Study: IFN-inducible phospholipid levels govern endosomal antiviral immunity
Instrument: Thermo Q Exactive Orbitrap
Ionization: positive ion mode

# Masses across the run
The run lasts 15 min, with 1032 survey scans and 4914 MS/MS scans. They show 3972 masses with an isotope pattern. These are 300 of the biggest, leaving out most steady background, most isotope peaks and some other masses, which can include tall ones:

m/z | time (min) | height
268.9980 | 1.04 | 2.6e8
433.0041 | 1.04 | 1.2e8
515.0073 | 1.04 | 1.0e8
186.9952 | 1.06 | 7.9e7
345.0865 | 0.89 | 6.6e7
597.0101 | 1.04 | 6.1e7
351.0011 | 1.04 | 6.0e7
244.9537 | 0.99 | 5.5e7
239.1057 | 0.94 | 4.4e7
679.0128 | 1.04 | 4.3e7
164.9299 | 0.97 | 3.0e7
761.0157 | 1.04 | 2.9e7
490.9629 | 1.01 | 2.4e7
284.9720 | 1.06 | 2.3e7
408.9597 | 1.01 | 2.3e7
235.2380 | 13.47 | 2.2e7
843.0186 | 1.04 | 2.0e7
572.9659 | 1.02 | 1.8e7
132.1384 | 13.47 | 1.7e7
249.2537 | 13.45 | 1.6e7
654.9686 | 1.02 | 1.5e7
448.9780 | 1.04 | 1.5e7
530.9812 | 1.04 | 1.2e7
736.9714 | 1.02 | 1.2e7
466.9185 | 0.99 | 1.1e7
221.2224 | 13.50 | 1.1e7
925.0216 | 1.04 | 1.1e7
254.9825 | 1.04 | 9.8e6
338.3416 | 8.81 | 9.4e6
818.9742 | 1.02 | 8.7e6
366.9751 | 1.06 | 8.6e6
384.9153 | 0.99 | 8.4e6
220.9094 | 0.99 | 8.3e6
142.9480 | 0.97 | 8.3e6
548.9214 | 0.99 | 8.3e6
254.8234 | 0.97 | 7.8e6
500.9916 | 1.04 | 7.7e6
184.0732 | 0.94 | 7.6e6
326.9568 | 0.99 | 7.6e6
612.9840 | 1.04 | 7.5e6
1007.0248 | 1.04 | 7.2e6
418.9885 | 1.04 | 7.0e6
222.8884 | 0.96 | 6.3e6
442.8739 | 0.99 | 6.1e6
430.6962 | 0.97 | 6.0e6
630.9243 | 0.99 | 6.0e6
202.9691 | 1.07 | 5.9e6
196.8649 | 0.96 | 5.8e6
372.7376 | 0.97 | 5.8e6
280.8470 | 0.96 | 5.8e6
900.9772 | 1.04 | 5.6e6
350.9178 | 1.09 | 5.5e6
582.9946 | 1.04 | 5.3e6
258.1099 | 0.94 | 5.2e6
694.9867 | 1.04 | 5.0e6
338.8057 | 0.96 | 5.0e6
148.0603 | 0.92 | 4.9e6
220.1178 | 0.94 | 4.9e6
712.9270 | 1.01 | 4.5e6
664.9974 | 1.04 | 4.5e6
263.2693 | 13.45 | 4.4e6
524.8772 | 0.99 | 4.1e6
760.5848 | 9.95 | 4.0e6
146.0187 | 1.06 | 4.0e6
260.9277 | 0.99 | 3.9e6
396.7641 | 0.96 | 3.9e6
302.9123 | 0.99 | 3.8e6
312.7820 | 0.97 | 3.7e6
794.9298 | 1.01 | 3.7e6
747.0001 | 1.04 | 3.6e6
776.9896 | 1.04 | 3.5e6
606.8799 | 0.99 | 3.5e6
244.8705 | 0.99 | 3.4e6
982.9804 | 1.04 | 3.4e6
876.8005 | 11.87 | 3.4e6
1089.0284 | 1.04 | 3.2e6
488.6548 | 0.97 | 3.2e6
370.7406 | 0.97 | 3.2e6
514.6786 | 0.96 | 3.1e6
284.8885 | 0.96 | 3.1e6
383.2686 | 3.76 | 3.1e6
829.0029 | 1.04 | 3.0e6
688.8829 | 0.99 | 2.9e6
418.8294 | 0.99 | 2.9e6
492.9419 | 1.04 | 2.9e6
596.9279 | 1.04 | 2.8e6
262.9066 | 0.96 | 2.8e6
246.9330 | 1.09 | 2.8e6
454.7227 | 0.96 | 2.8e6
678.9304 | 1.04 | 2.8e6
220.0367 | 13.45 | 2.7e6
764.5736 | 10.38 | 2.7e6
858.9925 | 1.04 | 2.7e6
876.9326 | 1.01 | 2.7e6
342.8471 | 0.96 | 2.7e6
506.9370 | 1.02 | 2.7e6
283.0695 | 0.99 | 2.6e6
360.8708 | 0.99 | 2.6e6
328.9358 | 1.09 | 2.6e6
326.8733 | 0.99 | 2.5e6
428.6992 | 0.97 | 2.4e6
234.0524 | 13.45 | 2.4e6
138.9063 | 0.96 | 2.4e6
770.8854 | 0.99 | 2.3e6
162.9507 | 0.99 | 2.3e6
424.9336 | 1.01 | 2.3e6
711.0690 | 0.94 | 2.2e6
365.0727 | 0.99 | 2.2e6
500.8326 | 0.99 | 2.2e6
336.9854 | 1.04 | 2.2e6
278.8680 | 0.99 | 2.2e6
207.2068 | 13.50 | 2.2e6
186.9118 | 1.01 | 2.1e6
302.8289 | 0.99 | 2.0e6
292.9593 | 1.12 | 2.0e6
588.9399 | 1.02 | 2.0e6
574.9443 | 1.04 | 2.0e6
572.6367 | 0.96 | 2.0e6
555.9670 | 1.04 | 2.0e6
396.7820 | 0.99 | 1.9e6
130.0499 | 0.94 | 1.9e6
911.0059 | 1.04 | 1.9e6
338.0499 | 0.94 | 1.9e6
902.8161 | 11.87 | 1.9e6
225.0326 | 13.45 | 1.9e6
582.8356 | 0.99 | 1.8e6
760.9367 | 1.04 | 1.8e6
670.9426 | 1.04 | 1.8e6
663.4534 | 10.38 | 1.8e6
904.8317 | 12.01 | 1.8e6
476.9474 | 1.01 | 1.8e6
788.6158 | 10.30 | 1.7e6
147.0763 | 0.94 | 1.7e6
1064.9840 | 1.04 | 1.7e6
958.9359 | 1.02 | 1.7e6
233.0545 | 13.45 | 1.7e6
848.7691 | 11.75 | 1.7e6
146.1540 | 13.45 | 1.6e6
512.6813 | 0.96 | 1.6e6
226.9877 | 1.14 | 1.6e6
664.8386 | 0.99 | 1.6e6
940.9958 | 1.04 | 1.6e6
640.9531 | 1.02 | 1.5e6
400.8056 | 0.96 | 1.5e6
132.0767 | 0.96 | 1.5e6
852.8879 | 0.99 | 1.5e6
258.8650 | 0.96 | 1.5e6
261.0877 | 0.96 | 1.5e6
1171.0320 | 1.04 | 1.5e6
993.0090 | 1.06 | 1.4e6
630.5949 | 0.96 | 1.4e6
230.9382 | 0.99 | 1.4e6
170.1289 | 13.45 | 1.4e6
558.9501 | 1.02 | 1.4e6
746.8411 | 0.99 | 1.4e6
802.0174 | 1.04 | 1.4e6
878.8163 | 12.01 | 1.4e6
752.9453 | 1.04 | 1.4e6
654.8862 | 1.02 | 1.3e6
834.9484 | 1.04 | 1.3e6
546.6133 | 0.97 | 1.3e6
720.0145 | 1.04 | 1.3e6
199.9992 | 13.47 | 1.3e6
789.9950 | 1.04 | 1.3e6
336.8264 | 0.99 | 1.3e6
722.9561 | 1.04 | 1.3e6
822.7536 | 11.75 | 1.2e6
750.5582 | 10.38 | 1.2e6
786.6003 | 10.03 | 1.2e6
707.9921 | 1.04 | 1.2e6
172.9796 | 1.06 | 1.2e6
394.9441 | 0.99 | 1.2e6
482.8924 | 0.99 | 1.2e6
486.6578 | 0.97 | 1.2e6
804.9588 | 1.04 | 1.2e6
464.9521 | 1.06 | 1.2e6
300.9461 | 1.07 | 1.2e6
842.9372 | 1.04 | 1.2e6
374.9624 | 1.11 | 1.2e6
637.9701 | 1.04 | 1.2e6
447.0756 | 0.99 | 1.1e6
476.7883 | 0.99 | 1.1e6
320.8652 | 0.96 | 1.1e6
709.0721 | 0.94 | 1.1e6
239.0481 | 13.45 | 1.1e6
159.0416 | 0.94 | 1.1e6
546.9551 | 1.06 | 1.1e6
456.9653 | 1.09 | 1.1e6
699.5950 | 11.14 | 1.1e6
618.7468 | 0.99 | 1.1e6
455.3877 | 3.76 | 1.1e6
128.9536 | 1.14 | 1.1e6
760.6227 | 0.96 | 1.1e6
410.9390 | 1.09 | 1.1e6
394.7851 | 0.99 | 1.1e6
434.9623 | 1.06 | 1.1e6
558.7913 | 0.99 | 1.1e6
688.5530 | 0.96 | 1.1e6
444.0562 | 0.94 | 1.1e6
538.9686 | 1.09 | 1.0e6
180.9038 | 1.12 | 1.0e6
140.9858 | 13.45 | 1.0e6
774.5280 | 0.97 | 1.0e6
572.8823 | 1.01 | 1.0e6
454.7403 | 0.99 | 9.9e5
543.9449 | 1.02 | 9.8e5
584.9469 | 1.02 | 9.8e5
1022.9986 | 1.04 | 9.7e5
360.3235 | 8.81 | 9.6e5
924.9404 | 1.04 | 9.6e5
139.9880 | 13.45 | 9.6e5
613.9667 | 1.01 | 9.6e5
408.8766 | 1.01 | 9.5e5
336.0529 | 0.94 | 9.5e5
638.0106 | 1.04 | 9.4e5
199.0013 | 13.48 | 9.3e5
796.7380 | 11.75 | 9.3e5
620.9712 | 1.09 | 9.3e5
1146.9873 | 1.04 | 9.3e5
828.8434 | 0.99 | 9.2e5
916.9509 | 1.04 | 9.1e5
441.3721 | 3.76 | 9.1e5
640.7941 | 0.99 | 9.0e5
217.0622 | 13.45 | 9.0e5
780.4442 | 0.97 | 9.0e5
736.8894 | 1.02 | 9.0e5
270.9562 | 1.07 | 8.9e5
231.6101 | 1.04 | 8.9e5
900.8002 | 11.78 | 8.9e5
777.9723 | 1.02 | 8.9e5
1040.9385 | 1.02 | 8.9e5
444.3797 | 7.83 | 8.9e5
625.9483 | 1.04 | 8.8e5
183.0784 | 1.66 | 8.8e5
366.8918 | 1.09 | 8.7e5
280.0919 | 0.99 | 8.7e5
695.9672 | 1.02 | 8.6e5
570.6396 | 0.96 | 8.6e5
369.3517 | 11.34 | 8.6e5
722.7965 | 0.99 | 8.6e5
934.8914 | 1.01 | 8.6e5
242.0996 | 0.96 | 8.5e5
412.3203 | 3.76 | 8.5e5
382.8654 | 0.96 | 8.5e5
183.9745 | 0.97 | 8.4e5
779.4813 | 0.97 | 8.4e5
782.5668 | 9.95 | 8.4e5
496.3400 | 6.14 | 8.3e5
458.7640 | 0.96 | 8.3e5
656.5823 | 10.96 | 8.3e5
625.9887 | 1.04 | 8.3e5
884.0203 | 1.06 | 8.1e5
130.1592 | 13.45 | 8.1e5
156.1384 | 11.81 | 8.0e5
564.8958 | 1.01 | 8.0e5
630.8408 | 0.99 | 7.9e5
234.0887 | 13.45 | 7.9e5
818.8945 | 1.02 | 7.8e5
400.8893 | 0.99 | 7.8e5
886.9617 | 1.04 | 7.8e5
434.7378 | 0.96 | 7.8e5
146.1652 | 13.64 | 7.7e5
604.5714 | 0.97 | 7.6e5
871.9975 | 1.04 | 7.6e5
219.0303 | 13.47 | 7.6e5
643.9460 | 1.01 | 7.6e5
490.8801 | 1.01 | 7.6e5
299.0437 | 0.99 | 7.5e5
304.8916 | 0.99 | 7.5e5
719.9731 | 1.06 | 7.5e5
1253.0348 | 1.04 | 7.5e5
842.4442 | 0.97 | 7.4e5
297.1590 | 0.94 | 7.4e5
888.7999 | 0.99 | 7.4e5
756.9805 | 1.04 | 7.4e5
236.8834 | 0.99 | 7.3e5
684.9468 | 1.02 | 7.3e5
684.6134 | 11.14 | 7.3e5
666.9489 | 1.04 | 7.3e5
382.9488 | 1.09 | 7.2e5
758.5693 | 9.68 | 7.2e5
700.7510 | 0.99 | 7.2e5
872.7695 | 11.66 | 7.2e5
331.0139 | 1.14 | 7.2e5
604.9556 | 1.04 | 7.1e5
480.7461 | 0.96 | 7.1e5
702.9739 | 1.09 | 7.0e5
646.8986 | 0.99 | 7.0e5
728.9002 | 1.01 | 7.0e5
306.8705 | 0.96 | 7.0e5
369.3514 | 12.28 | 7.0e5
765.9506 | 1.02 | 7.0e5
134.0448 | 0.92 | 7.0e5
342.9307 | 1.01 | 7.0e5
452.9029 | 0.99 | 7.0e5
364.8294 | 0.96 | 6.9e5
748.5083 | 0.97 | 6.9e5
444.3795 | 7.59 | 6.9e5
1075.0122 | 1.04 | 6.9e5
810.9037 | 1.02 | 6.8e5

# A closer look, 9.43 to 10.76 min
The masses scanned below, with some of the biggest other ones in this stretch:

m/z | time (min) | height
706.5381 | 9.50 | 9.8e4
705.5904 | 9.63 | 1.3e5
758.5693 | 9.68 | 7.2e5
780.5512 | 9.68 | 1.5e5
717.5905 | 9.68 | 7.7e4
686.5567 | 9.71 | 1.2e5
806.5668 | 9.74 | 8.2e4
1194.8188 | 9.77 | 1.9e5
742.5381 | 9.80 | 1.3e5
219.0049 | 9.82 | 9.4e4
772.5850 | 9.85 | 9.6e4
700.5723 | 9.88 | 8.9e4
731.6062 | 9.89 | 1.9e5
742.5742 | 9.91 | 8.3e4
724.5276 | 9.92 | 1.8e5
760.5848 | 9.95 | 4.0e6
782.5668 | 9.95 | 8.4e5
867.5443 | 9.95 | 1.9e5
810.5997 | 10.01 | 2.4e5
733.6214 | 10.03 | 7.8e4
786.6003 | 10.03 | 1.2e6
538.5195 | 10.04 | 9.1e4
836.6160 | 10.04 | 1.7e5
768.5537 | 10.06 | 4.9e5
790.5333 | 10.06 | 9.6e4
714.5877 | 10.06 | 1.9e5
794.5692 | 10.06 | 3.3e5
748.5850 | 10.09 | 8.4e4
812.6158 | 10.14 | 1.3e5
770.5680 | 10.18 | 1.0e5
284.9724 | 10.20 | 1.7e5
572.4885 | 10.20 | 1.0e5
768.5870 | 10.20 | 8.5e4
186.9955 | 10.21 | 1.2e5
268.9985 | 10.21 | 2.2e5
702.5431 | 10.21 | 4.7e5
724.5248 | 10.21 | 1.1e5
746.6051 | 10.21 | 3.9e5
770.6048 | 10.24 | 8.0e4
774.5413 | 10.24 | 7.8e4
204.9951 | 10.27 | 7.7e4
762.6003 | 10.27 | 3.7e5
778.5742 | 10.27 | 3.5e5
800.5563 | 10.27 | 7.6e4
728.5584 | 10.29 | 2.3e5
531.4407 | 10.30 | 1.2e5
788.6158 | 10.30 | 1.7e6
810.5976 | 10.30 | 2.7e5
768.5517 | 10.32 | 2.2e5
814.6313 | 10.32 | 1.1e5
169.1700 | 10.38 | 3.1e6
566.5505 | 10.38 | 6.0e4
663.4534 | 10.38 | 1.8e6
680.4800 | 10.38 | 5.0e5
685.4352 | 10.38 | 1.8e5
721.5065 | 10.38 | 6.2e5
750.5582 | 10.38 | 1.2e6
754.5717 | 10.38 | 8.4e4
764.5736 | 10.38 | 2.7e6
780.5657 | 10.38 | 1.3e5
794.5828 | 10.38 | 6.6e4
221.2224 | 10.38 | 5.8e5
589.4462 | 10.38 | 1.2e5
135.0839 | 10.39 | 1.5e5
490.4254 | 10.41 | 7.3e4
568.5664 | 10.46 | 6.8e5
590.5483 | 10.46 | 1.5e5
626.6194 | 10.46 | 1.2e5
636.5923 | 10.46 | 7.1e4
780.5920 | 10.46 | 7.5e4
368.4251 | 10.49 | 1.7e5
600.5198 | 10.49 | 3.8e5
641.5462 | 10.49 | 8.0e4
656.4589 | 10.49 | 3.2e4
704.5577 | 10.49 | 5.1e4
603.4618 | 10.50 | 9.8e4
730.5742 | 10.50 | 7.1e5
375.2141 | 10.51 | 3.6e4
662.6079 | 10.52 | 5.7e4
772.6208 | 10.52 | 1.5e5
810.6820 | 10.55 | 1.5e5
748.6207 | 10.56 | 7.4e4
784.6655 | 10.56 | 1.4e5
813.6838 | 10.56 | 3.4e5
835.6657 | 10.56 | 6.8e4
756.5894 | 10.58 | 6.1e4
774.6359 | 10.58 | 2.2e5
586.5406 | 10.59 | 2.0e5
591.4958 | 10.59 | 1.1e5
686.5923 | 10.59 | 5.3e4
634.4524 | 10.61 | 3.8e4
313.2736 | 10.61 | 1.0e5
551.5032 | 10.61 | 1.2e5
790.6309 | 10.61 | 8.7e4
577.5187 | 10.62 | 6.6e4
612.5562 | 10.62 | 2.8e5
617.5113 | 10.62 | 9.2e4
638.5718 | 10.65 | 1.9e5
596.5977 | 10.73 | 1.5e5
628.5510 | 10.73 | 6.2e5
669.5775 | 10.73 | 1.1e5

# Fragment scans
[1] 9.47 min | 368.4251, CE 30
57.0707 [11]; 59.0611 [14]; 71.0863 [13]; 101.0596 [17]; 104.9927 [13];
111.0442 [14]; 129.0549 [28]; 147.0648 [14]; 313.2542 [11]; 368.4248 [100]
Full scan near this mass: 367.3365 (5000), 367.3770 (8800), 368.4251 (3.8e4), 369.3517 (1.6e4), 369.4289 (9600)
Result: Ion formula probably C25H54N+. A better scan would help confirm this.

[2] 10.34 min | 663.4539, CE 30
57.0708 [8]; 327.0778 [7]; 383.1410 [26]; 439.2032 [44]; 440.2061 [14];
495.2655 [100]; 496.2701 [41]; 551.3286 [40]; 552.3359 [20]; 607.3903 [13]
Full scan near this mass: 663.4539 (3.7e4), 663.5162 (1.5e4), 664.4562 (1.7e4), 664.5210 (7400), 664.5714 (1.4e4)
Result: [M+H]+ of C42H63O4P, probably Tris(2,4-di-tert-butylphenyl)phosphate, CC(C)(C)c1ccc(OP(=O)(Oc2ccc(C(C)(C)C)cc2C(C)(C)C)Oc2ccc(C(C)(C)C)cc2C(C)(C)C)c(C(C)(C)C)c1.

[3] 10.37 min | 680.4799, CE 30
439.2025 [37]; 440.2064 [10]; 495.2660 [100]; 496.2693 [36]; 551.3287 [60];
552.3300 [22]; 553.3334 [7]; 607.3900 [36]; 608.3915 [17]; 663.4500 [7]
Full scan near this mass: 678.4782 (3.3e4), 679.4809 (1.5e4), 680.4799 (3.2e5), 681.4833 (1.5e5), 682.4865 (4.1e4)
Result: Comes out with scan 2, and together they fit one molecule, C42H63O4P, as [M+H]+ there and [M+NH4]+ here. [M+NH4]+ of C42H63O4P, probably Tris(2,4-di-tert-butylphenyl)phosphate, CC(C)(C)c1ccc(OP(=O)(Oc2ccc(C(C)(C)C)cc2C(C)(C)C)Oc2ccc(C(C)(C)C)cc2C(C)(C)C)c(C(C)(C)C)c1. Estimated probability 0.84. Class: Organic phosphoric acids and derivatives.
Chance of each structure for C42H63O4P [M+NH4]+:
- Tris(2,4-di-tert-butylphenyl)phosphate, CC(C)(C)c1ccc(OP(=O)(Oc2ccc(C(C)(C)C)cc2C(C)(C)C)Oc2ccc(C(C)(C)C)cc2C(C)(C)C)c(C(C)(C)C)c1 (0.84)
- not listed (0.16)
Assigned peaks:
- 495.2660: C30H40O4P+
- 551.3287: C34H48O4P+

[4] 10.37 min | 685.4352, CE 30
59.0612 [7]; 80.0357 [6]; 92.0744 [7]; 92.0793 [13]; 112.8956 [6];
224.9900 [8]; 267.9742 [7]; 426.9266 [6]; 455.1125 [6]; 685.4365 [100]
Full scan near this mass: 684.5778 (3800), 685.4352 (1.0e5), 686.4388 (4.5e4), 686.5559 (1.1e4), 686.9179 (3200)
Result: Elutes with scan 2, and the two masses fit one molecule, C42H63O4P, as [M+H]+ there and [M+Na]+ here. The ion is then C42H63NaO4P+.

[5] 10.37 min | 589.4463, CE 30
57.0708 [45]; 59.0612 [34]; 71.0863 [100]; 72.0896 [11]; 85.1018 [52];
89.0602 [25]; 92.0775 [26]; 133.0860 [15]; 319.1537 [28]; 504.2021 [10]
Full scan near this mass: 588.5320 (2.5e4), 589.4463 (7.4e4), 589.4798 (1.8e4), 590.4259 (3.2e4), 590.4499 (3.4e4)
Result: Ion formula probably C36H61O6+. Estimated probability 0.70. Class: Benzene and substituted derivatives.
Chance of each structure for C36H60O6 [M+H]+:
- tris(7-methyloctyl) benzene-1,2,4-tricarboxylate, CC(C)CCCCCCOC(=O)c1ccc(C(=O)OCCCCCCC(C)C)c(C(=O)OCCCCCCC(C)C)c1 (0.18)
- trinonyl benzene-1,2,4-tricarboxylate, CCCCCCCCCOC(=O)c1ccc(C(=O)OCCCCCCCCC)c(C(=O)OCCCCCCCCC)c1 (0.06)
- not listed (0.76)
Assigned peaks:
- 57.0708: C4H9+
- 71.0863: C5H11+
- 85.1018: C6H13+

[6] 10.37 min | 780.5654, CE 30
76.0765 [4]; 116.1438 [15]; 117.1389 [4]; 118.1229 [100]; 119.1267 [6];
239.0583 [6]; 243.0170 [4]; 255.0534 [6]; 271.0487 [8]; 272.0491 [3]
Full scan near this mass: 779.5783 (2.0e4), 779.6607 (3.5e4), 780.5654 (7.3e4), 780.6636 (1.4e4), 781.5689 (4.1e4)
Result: Ion formula probably C43H84KNO6P+. Another ion of the same compound would help confirm this. Estimated probability 0.54.
Assigned peaks:
- 76.0765: C3H10NO+
- 116.1438: C7H18N+
- 118.1229: C6H16NO+

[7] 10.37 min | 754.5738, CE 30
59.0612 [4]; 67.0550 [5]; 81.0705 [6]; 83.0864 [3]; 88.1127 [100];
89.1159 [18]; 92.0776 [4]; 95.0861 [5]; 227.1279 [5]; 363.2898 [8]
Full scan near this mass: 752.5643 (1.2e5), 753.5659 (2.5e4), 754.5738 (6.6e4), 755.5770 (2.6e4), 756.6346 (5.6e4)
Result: Ion formula probably C43H81NO7P+. Estimated probability 0.51. Class: Glycerophospholipids.
Assigned peaks:
- 67.0550: C5H7+
- 81.0705: C6H9+
- 88.1127: C5H14N+
- 95.0861: C7H11+
- 227.1279: C12H19O4+
- 363.2898: C23H39O3+

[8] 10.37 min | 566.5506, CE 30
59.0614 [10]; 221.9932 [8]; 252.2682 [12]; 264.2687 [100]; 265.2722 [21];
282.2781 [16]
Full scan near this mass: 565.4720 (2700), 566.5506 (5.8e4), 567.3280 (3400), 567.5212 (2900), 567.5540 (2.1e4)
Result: A weak lead: Cer 36:1;O2, C36H71NO3, [M+H]+. Estimated probability 0.66.
Assigned peaks:
- 264.2687: C18H34N+

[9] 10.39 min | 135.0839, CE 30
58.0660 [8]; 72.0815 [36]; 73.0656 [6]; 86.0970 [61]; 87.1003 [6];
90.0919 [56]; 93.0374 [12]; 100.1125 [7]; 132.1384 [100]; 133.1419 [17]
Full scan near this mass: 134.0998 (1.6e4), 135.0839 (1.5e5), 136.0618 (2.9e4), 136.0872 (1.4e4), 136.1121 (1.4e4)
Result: Losses from the precursor: C3H6 to 93.0374. By mass alone: 73.0656 C4H9O+, 72.0815 C4H10N+.

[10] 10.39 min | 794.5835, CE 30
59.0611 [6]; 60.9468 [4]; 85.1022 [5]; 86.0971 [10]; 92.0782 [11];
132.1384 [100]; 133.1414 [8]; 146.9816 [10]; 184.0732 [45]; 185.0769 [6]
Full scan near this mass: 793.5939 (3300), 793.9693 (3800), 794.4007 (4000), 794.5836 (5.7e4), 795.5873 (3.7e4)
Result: By mass alone: 132.1384 C7H18NO+, 86.0971 C5H12N+.

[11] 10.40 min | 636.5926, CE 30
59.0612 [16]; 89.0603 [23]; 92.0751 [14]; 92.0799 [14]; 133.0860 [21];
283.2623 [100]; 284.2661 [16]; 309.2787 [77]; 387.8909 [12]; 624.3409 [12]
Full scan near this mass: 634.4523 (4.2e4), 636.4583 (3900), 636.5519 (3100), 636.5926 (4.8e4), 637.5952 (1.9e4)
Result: Ion formula probably C40H78NO4+. A better scan would help confirm this.

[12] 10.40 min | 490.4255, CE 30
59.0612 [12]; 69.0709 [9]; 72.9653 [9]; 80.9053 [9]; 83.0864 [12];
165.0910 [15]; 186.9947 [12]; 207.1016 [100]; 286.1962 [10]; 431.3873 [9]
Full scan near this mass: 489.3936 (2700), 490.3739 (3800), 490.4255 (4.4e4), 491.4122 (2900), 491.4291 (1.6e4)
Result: [M+NH4]+ of C31H52O3; a weak lead is alpha-TOCHOPHERYL ACETATE, CC(=O)Oc1c(C)c(C)c2c(c1C)CCC(C)(CCCC(C)CCCC(C)CCCC(C)C)O2 or something close to it. Estimated probability 0.60. Class: Prenol lipids.
Chance of each structure for C31H52O3 [M+NH4]+:
- alpha-TOCHOPHERYL ACETATE, CC(=O)Oc1c(C)c(C)c2c(c1C)CCC(C)(CCCC(C)CCCC(C)CCCC(C)C)O2 (0.39)
- CC(=O)Oc1c(C)c(C)c2c(c1C)CCC(C)(CCCCC(C)CCCC(C)CCC(C)C)O2 (0.06)
- not listed (0.55)
Assigned peaks:
- 69.0709: C5H9+
- 83.0864: C6H11+
- 165.0910: C10H13O2+
- 207.1016: C12H15O3+

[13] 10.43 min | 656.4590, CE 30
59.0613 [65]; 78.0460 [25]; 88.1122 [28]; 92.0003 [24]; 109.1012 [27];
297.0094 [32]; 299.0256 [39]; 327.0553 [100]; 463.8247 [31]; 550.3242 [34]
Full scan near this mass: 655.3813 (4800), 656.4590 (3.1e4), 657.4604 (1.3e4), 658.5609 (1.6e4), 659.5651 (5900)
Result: By mass alone: 109.1012 C8H13+, 88.1122 C5H14N+.

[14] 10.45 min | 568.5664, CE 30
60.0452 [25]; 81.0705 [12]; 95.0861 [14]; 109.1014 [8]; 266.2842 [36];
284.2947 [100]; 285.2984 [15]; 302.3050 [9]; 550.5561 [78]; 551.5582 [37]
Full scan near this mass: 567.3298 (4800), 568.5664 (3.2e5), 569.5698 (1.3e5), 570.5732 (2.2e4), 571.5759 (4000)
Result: Probably Cer 36:0;O2, C36H73NO3, as [M+H]+. Estimated probability 0.81.
Assigned peaks:
- 60.0452: C2H6NO+
- 81.0705: C6H9+
- 95.0861: C7H11+
- 109.1014: C8H13+
- 266.2842: C18H36N+
- 284.2947: C18H38NO+
- 550.5561: C36H72NO2+ loss of H2O

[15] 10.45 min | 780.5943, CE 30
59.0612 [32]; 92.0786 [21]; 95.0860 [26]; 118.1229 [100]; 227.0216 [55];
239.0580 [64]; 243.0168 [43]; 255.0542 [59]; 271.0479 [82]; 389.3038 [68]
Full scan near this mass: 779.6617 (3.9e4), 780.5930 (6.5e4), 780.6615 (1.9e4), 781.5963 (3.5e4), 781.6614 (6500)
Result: By mass alone: 118.1229 C6H16NO+, 95.0860 C7H11+.

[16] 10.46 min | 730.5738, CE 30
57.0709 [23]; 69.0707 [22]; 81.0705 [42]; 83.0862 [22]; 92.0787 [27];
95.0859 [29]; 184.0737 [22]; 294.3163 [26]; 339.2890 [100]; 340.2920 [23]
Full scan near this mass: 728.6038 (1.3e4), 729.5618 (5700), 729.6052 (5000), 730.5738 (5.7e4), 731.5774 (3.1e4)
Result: The ion is C41H81NO7P+. Estimated probability 1.00. Class: Glycerophospholipids.
Assigned peaks:
- 57.0709: C4H9+
- 69.0707: C5H9+
- 81.0705: C6H9+
- 83.0862: C6H11+
- 95.0859: C7H11+
- 184.0737: C5H15NO4P+
- 294.3163: C20H40N+

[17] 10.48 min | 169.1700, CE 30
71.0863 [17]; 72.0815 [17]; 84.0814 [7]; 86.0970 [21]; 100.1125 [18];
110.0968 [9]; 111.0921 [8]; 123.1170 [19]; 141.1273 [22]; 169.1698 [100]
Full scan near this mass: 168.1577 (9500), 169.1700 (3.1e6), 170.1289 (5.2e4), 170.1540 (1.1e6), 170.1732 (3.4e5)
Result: Ion formula probably C10H21N2+. Estimated probability 0.56.
Assigned peaks:
- 71.0863: C5H11+ loss of C5H10N2
- 72.0815: C4H10N+ loss of C6H11N
- 84.0814: C5H10N+ loss of C5H11N
- 86.0970: C5H12N+ loss of C5H9N
- 100.1125: C6H14N+ loss of C4H7N
- 110.0968: C7H12N+ loss of C3H9N
- 111.0921: C6H11N2+ loss of C4H10
- 123.1170: C9H15+ loss of CH6N2
- 169.1698: precursor

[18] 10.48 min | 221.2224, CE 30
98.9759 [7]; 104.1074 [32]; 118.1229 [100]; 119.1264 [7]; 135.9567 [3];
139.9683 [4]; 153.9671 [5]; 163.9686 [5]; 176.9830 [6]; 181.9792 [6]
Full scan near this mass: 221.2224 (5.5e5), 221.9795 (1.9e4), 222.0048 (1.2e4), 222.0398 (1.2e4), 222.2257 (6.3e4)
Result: By mass alone: 118.1229 C6H16NO+, 104.1074 C5H14NO+. Commonly read as 104.1074 (choline), though other structures fit.

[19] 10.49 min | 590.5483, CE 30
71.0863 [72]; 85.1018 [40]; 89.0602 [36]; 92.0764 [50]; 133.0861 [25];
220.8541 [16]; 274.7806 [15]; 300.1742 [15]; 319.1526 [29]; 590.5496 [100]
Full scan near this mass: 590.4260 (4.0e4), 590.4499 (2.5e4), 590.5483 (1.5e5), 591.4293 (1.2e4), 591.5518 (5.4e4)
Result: Comes out with scan 14, and the two masses fit one molecule, C36H73NO3, as [M+H]+ there and [M+Na]+ here. The ion is then C36H73NNaO3+.

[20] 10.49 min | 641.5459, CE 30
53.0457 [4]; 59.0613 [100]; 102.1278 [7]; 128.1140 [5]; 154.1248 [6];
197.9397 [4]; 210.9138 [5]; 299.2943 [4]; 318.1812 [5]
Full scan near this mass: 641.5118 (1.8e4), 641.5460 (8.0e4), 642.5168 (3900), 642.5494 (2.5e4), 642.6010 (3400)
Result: Ion formula probably C37H73N2O6+. Another ion of the same compound would help confirm this. Estimated probability 0.53.
Assigned peaks:
- 59.0613: C2H7N2+
- 102.1278: C6H16N+

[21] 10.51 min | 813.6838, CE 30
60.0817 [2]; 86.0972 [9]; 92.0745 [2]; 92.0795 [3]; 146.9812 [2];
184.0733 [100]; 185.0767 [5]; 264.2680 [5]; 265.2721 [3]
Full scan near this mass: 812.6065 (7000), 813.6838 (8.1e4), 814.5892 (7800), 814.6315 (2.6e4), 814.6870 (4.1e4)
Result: [M+H]+ of SM 42:2;O2, C47H93N2O6P. Estimated probability 0.97.
Assigned peaks:
- 86.0972: C5H12N+
- 184.0733: C5H15NO4P+

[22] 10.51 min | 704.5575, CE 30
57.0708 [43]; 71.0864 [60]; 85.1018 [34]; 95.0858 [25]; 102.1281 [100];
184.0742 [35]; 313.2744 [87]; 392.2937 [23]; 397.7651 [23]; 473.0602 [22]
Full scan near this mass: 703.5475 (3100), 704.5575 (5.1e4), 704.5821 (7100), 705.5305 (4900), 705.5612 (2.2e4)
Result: Likely formula C39H78NO7P ([M+H]+, ion C39H79NO7P+). Estimated probability 0.75.
Assigned peaks:
- 57.0708: C4H9+
- 71.0864: C5H11+
- 85.1018: C6H13+
- 95.0858: C7H11+
- 102.1281: C6H16N+
- 184.0742: C5H15NO4P+
- 313.2744: C19H37O3+
- 392.2937: C20H43NO4P+

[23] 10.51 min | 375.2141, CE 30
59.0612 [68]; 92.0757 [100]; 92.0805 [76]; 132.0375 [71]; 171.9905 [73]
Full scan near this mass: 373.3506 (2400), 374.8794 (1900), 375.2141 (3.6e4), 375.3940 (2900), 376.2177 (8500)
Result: The ion is C17H36KO6+. Another ion of the same compound would help confirm this. Much of the strong signal is not assigned to this ion.

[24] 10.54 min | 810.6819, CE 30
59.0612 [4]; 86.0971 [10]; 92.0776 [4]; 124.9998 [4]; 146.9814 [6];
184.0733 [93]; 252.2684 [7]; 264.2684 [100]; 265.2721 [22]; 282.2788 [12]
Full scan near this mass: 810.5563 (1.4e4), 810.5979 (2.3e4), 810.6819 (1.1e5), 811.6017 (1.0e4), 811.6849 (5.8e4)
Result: [M+H]+ of HexCer 18:1;O2/24:1, C48H91NO8 (rule-based lipid annotation).
Assigned peaks:
- 252.2684: C17H34N+

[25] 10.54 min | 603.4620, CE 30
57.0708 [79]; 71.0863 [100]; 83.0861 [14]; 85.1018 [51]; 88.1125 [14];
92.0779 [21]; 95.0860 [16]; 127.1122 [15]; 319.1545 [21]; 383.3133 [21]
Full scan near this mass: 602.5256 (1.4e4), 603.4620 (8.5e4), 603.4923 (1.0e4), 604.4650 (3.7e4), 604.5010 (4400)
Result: Ion formula probably C37H63O6+. Estimated probability 0.58.
Assigned peaks:
- 57.0708: C4H9+
- 71.0863: C5H11+
- 83.0861: C6H11+
- 85.1018: C6H13+
- 95.0860: C7H11+
- 127.1122: C8H15O+
- 319.1545: C18H23O5+

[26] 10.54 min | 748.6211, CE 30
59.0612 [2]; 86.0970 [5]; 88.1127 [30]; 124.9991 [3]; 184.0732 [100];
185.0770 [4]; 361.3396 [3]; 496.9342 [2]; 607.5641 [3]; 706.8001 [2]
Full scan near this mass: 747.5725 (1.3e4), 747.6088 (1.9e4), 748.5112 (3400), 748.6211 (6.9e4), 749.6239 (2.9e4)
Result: [M+H]+ of PC O-34:0, C42H86NO7P (rule-based lipid annotation).
Assigned peaks:
- 86.0970: C5H12N+
- 88.1127: C5H14N+
- 184.0732: C5H15NO4P+

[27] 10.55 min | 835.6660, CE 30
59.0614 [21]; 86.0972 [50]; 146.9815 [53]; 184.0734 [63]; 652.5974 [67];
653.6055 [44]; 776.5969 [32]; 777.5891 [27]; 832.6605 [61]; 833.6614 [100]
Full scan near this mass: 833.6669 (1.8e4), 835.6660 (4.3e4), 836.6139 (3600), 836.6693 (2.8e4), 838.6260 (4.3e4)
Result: Comes out with scan 21, and together they fit one molecule, C47H93N2O6P, as [M+H]+ there and [M+Na]+ here. That would make the ion C47H93N2NaO6P+.
Assigned peaks:
- 59.0614: C2H7N2+
- 86.0972: C5H12N+
- 776.5969: C44H84NNaO6P+ loss of C3H9N
- 777.5891: C43H83N2NaO6P+ loss of C4H10

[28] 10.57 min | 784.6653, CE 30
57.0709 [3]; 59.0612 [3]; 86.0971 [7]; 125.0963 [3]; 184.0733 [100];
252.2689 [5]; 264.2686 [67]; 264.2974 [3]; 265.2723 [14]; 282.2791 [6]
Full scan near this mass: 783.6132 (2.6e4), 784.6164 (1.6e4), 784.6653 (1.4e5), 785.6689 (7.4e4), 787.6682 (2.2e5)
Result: The fragments point to hexosylceramide: HexCer 18:1;O2/22:0, C46H89NO8, [M+H]+.
Assigned peaks:
- 252.2689: C17H34N+
- 264.2686: C18H34N+
- 282.2791: C18H36NO+

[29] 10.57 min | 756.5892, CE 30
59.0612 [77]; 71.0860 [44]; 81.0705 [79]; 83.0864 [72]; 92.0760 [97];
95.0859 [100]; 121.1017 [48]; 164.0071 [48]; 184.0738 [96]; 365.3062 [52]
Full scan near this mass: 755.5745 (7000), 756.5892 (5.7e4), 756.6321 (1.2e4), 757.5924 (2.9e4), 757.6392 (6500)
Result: Ion formula probably C43H83NO7P+. Estimated probability 0.77. Class: Glycerophospholipids.
Assigned peaks:
- 71.0860: C5H11+
- 81.0705: C6H9+
- 83.0864: C6H11+
- 95.0859: C7H11+
- 121.1017: C9H13+
- 184.0738: C5H15NO4P+
- 365.3062: C23H41O3+

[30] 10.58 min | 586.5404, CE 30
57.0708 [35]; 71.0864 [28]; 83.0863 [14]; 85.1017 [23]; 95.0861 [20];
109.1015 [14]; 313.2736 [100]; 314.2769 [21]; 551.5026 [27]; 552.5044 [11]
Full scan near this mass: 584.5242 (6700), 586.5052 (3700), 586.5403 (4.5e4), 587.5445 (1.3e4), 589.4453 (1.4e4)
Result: Fragments are those of a diacylglycerol. Mass fits DG 16:0_16:0, C35H68O5, as [M+NH4]+.
Assigned peaks:
- 57.0708: C4H9+
- 71.0864: C5H11+
- 83.0863: C6H11+
- 85.1017: C6H13+
- 95.0861: C7H11+
- 109.1015: C8H13+

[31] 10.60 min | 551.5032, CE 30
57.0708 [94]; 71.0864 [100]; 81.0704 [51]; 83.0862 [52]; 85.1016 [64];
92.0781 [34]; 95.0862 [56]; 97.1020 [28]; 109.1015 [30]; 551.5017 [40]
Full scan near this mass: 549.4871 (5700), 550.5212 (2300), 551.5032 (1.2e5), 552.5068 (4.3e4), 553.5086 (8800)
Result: Elutes with scan 30, and the two masses fit one molecule, C35H68O5, as [M+NH4]+ there and [M+H-H2O]+ here. That would make the ion C35H67O4+.
Assigned peaks:
- 57.0708: C4H9+
- 71.0864: C5H11+
- 81.0704: C6H9+
- 83.0862: C6H11+
- 85.1016: C6H13+
- 95.0862: C7H11+
- 97.1020: C7H13+
- 109.1015: C8H13+
- 551.5017: precursor

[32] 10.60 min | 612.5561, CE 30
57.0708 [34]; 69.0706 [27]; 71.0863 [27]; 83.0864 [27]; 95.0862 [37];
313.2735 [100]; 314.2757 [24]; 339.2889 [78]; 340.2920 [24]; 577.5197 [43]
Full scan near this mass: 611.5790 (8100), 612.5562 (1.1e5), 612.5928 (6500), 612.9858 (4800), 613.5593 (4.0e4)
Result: Lipid: DG 16:0_18:1 (C37H70O5, [M+NH4]+).
Assigned peaks:
- 57.0708: C4H9+
- 69.0706: C5H9+
- 71.0863: C5H11+
- 83.0864: C6H11+
- 95.0862: C7H11+
- 577.5197: C37H69O4+ loss of H2O + NH3

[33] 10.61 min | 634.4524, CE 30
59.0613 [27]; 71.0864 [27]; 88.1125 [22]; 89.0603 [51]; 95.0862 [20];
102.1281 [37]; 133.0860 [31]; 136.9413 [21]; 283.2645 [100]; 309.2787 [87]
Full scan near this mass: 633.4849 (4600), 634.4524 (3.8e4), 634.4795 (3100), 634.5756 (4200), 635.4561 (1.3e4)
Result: The ion is C33H64NO10+. Estimated probability 0.91. Class: Phenol ethers. A better scan would help confirm this.
Assigned peaks:
- 71.0864: C5H11+
- 89.0603: C4H9O2+
- 95.0862: C7H11+
- 133.0860: C6H13O3+
- 283.2645: C18H35O2+

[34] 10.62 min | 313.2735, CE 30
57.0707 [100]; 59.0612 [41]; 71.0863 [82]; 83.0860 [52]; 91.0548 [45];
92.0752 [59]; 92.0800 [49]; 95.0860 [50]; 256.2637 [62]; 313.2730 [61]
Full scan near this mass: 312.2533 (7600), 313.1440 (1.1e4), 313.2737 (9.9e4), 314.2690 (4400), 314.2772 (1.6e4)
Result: The ion is C19H37O3+. Estimated probability 0.90.
Assigned peaks:
- 57.0707: C4H9+
- 71.0863: C5H11+
- 83.0860: C6H11+
- 91.0548: C7H7+
- 95.0860: C7H11+
- 313.2730: precursor

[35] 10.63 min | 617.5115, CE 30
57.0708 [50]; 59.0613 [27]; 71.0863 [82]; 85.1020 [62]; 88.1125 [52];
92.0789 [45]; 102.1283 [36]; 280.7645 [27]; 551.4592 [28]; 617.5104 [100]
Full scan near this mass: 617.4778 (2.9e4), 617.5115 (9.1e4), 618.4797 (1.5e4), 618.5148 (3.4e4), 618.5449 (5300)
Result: Comes out with scan 32, and the two masses fit one molecule, C37H70O5, as [M+NH4]+ there and [M+Na]+ here. That would make the ion C37H70NaO5+.

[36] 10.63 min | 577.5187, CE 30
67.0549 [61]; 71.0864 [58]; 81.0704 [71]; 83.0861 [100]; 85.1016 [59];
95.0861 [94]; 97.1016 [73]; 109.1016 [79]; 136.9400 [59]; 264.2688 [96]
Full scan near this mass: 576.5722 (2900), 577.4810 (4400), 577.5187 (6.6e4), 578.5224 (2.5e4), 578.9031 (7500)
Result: Appears at about the same time as scan 32, and together they fit one molecule, C37H70O5, as [M+NH4]+ there and [M+H-H2O]+ here. So this ion is probably C37H69O4+.
Assigned peaks:
- 67.0549: C5H7+
- 71.0864: C5H11+
- 81.0704: C6H9+
- 83.0861: C6H11+
- 85.1016: C6H13+
- 95.0861: C7H11+
- 97.1016: C7H13+
- 109.1016: C8H13+

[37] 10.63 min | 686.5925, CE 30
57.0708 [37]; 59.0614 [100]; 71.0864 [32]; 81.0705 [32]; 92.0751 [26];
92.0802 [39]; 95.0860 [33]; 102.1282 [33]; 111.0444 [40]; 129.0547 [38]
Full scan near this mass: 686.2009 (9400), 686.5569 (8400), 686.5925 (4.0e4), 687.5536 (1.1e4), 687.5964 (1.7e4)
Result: By mass alone: 129.0547 C6H9O3+, 111.0444 C6H7O2+, 102.1282 C6H16N+, 95.0860 C7H11+, 81.0705 C6H9+.

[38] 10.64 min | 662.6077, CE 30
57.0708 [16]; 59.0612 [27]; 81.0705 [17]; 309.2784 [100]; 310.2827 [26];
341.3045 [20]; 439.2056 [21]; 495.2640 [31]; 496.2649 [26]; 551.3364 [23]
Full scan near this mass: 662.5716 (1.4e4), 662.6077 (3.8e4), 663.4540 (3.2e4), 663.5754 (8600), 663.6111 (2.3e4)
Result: By mass alone: 81.0705 C6H9+.

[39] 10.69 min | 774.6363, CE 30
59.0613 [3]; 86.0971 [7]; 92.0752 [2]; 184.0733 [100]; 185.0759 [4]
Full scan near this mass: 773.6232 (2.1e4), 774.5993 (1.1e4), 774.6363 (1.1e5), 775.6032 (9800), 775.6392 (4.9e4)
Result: ether phosphatidylcholine; PC O-36:1; C44H88NO7P; [M+H]+.
Assigned peaks:
- 86.0971: C5H12N+
- 184.0733: C5H15NO4P+

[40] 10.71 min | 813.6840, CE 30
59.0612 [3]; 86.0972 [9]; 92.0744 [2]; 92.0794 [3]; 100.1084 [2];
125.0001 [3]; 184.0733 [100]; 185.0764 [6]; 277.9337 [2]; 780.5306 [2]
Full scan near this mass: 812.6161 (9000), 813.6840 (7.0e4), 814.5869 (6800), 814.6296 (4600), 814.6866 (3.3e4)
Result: sphingomyelin; SM 42:2;O2; C47H93N2O6P; [M+H]+.
Assigned peaks:
- 86.0972: C5H12N+
- 184.0733: C5H15NO4P+

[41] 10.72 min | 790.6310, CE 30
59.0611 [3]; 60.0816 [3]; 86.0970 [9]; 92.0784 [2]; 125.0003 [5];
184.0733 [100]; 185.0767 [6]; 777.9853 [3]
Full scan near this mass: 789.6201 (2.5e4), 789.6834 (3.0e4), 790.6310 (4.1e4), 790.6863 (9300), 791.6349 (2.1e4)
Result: PC 36:0, C44H88NO8P, [M+H]+; phosphatidylcholine by its class-specific fragments.
Assigned peaks:
- 86.0970: C5H12N+
- 125.0003: C2H6O4P+
- 184.0733: C5H15NO4P+

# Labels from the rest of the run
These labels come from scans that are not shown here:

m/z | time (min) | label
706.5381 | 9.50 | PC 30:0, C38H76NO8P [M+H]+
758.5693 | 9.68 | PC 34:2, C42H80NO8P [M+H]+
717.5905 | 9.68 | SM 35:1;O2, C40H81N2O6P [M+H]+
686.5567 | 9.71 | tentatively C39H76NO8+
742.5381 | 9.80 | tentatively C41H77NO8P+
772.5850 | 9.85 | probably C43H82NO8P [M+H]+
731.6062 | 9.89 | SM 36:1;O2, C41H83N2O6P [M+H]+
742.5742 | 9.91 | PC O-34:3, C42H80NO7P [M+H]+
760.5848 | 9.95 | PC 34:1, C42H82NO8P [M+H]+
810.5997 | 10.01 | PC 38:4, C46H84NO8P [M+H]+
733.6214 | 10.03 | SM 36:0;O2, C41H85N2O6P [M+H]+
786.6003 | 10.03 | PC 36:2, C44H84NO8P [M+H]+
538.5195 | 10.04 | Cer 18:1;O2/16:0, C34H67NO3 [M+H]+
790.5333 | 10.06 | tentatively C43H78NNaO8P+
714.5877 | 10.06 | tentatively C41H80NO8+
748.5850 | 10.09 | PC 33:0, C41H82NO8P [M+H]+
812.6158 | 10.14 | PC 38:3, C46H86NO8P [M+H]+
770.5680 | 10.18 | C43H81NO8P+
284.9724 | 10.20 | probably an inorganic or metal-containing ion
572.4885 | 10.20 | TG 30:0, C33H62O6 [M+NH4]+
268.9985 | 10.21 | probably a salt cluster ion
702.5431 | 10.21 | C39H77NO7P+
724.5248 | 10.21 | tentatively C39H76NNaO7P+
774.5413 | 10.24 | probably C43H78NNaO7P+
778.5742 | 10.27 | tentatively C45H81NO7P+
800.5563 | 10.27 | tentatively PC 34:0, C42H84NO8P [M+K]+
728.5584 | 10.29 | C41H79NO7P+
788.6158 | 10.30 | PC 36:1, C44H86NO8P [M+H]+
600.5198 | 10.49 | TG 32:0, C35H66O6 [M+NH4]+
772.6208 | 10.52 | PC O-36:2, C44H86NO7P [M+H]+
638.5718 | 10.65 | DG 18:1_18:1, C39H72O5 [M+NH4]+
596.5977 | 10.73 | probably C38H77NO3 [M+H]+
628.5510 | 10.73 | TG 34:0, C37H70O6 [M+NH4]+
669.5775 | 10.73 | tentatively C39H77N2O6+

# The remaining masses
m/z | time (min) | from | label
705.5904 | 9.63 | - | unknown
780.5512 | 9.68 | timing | probably [M+Na]+ of the molecule that gives 758.5693 (PC 34:2)
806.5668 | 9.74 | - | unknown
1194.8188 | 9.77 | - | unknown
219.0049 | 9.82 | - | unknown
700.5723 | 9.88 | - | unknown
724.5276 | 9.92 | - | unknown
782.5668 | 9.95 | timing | probably [M+Na]+ of the molecule that gives 760.5848 (PC 34:1)
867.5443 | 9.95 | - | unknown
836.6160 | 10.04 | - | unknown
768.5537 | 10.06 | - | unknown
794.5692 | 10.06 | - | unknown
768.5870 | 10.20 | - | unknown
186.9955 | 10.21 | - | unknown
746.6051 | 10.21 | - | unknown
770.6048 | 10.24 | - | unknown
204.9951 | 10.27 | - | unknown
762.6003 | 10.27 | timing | probably [M+H]+ of the molecule that gives 800.5563 (tentatively PC 34:0)
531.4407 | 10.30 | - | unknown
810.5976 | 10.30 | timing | probably [M+Na]+ of the molecule that gives 788.6158 (PC 36:1)
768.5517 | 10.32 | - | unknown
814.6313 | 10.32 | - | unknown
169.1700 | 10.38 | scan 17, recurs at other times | tentatively C10H21N2+ (perhaps background, or a peak's tail)
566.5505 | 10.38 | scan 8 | tentatively Cer 36:1;O2, C36H71NO3 [M+H]+
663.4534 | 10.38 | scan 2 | likely Tris(2,4-di-tert-butylphenyl)phosphate, C42H63O4P [M+H]+, usually a lab contaminant
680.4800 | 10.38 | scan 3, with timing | probably [M+NH4]+ of the molecule that gives 663.4534 (likely Tris(2,4-di-tert-butylphenyl)phosphate), usually a lab contaminant
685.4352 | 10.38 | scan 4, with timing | probably [M+Na]+ of the molecule that gives 663.4534 (likely Tris(2,4-di-tert-butylphenyl)phosphate), usually a lab contaminant
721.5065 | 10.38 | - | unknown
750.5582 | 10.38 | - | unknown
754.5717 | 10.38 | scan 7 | tentatively C43H81NO7P+
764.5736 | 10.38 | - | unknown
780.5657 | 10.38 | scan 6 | tentatively C43H84KNO6P+
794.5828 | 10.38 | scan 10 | unknown
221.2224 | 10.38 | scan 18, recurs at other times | unknown (perhaps background, or a peak's tail)
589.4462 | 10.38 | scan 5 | tentatively C36H61O6+
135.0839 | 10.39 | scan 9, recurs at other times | unknown (perhaps background, or a peak's tail)
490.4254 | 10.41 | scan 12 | tentatively alpha-TOCHOPHERYL ACETATE or an isomer, C31H52O3 [M+NH4]+
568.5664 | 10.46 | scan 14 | likely Cer 36:0;O2, C36H73NO3 [M+H]+
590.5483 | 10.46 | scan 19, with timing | probably [M+Na]+ of the molecule that gives 568.5664 (likely Cer 36:0;O2)
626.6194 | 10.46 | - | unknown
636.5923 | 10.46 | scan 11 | tentatively C40H78NO4+
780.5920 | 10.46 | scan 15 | unknown
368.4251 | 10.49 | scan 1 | tentatively C25H54N+
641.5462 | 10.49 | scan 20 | tentatively C37H73N2O6+
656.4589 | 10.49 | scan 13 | unknown
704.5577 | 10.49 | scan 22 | probably C39H78NO7P [M+H]+
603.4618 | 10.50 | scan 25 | tentatively C37H63O6+
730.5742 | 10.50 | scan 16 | C41H81NO7P+
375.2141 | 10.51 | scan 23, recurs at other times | probably C17H36KO6+ (the spectrum may be mixed) (perhaps background, or a peak's tail)
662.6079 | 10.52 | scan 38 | unknown
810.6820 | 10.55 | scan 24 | HexCer 18:1;O2/24:1, C48H91NO8 [M+H]+
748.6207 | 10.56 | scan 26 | PC O-34:0, C42H86NO7P [M+H]+
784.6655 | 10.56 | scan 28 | HexCer 18:1;O2/22:0, C46H89NO8 [M+H]+
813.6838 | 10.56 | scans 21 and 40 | SM 42:2;O2, C47H93N2O6P [M+H]+
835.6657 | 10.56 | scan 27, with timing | probably [M+Na]+ of the molecule that gives 813.6838 (SM 42:2;O2)
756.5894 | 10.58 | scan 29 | tentatively C43H83NO7P+
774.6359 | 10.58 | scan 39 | PC O-36:1, C44H88NO7P [M+H]+
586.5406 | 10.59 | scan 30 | DG 16:0_16:0, C35H68O5 [M+NH4]+
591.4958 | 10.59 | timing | probably [M+Na]+ of the molecule that gives 586.5406 (DG 16:0_16:0)
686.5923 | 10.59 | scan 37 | unknown
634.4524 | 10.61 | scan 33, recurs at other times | probably C33H64NO10+ (perhaps background, or a peak's tail)
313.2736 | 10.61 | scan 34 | C19H37O3+
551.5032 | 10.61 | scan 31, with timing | probably [M+H-H2O]+ of the molecule that gives 586.5406 (DG 16:0_16:0)
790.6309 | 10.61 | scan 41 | PC 36:0, C44H88NO8P [M+H]+
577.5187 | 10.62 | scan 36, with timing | probably [M+H-H2O]+ of the molecule that gives 612.5562 (DG 16:0_18:1)
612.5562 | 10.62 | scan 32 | DG 16:0_18:1, C37H70O5 [M+NH4]+
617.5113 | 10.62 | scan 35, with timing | probably [M+Na]+ of the molecule that gives 612.5562 (DG 16:0_18:1)

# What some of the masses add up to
- At 9.68 min, 2 masses probably come from one molecule, PC 34:2 (C42H80NO8P): 758.5693 [M+H]+ and 780.5512 [M+Na]+.
- At 9.95 min, 2 masses probably come from one molecule, PC 34:1 (C42H82NO8P): 760.5848 [M+H]+ and 782.5668 [M+Na]+.
- At 10.27 min, 2 masses probably come from one molecule, tentatively PC 34:0 (C42H84NO8P): 800.5563 [M+K]+ and 762.6003 [M+H]+.
- At 10.30 min, 2 masses probably come from one molecule, PC 36:1 (C44H86NO8P): 788.6158 [M+H]+ and 810.5976 [M+Na]+.
- At 10.38 min, 3 masses probably come from one molecule, likely Tris(2,4-di-tert-butylphenyl)phosphate (C42H63O4P), usually a lab contaminant: 663.4534 [M+H]+, 685.4352 [M+Na]+ and 680.4800 [M+NH4]+.
- At 10.46 min, 2 masses probably come from one molecule, likely Cer 36:0;O2 (C36H73NO3): 568.5664 [M+H]+ and 590.5483 [M+Na]+.
- At 10.56 min, 2 masses probably come from one molecule, SM 42:2;O2 (C47H93N2O6P): 813.6838 [M+H]+ and 835.6657 [M+Na]+.
- At 10.59 min, 3 masses probably come from one molecule, DG 16:0_16:0 (C35H68O5): 586.5406 [M+NH4]+, 591.4958 [M+Na]+ and 551.5032 [M+H-H2O]+.
- At 10.62 min, 3 masses probably come from one molecule, DG 16:0_18:1 (C37H70O5): 612.5562 [M+NH4]+, 617.5113 [M+Na]+ and 577.5187 [M+H-H2O]+.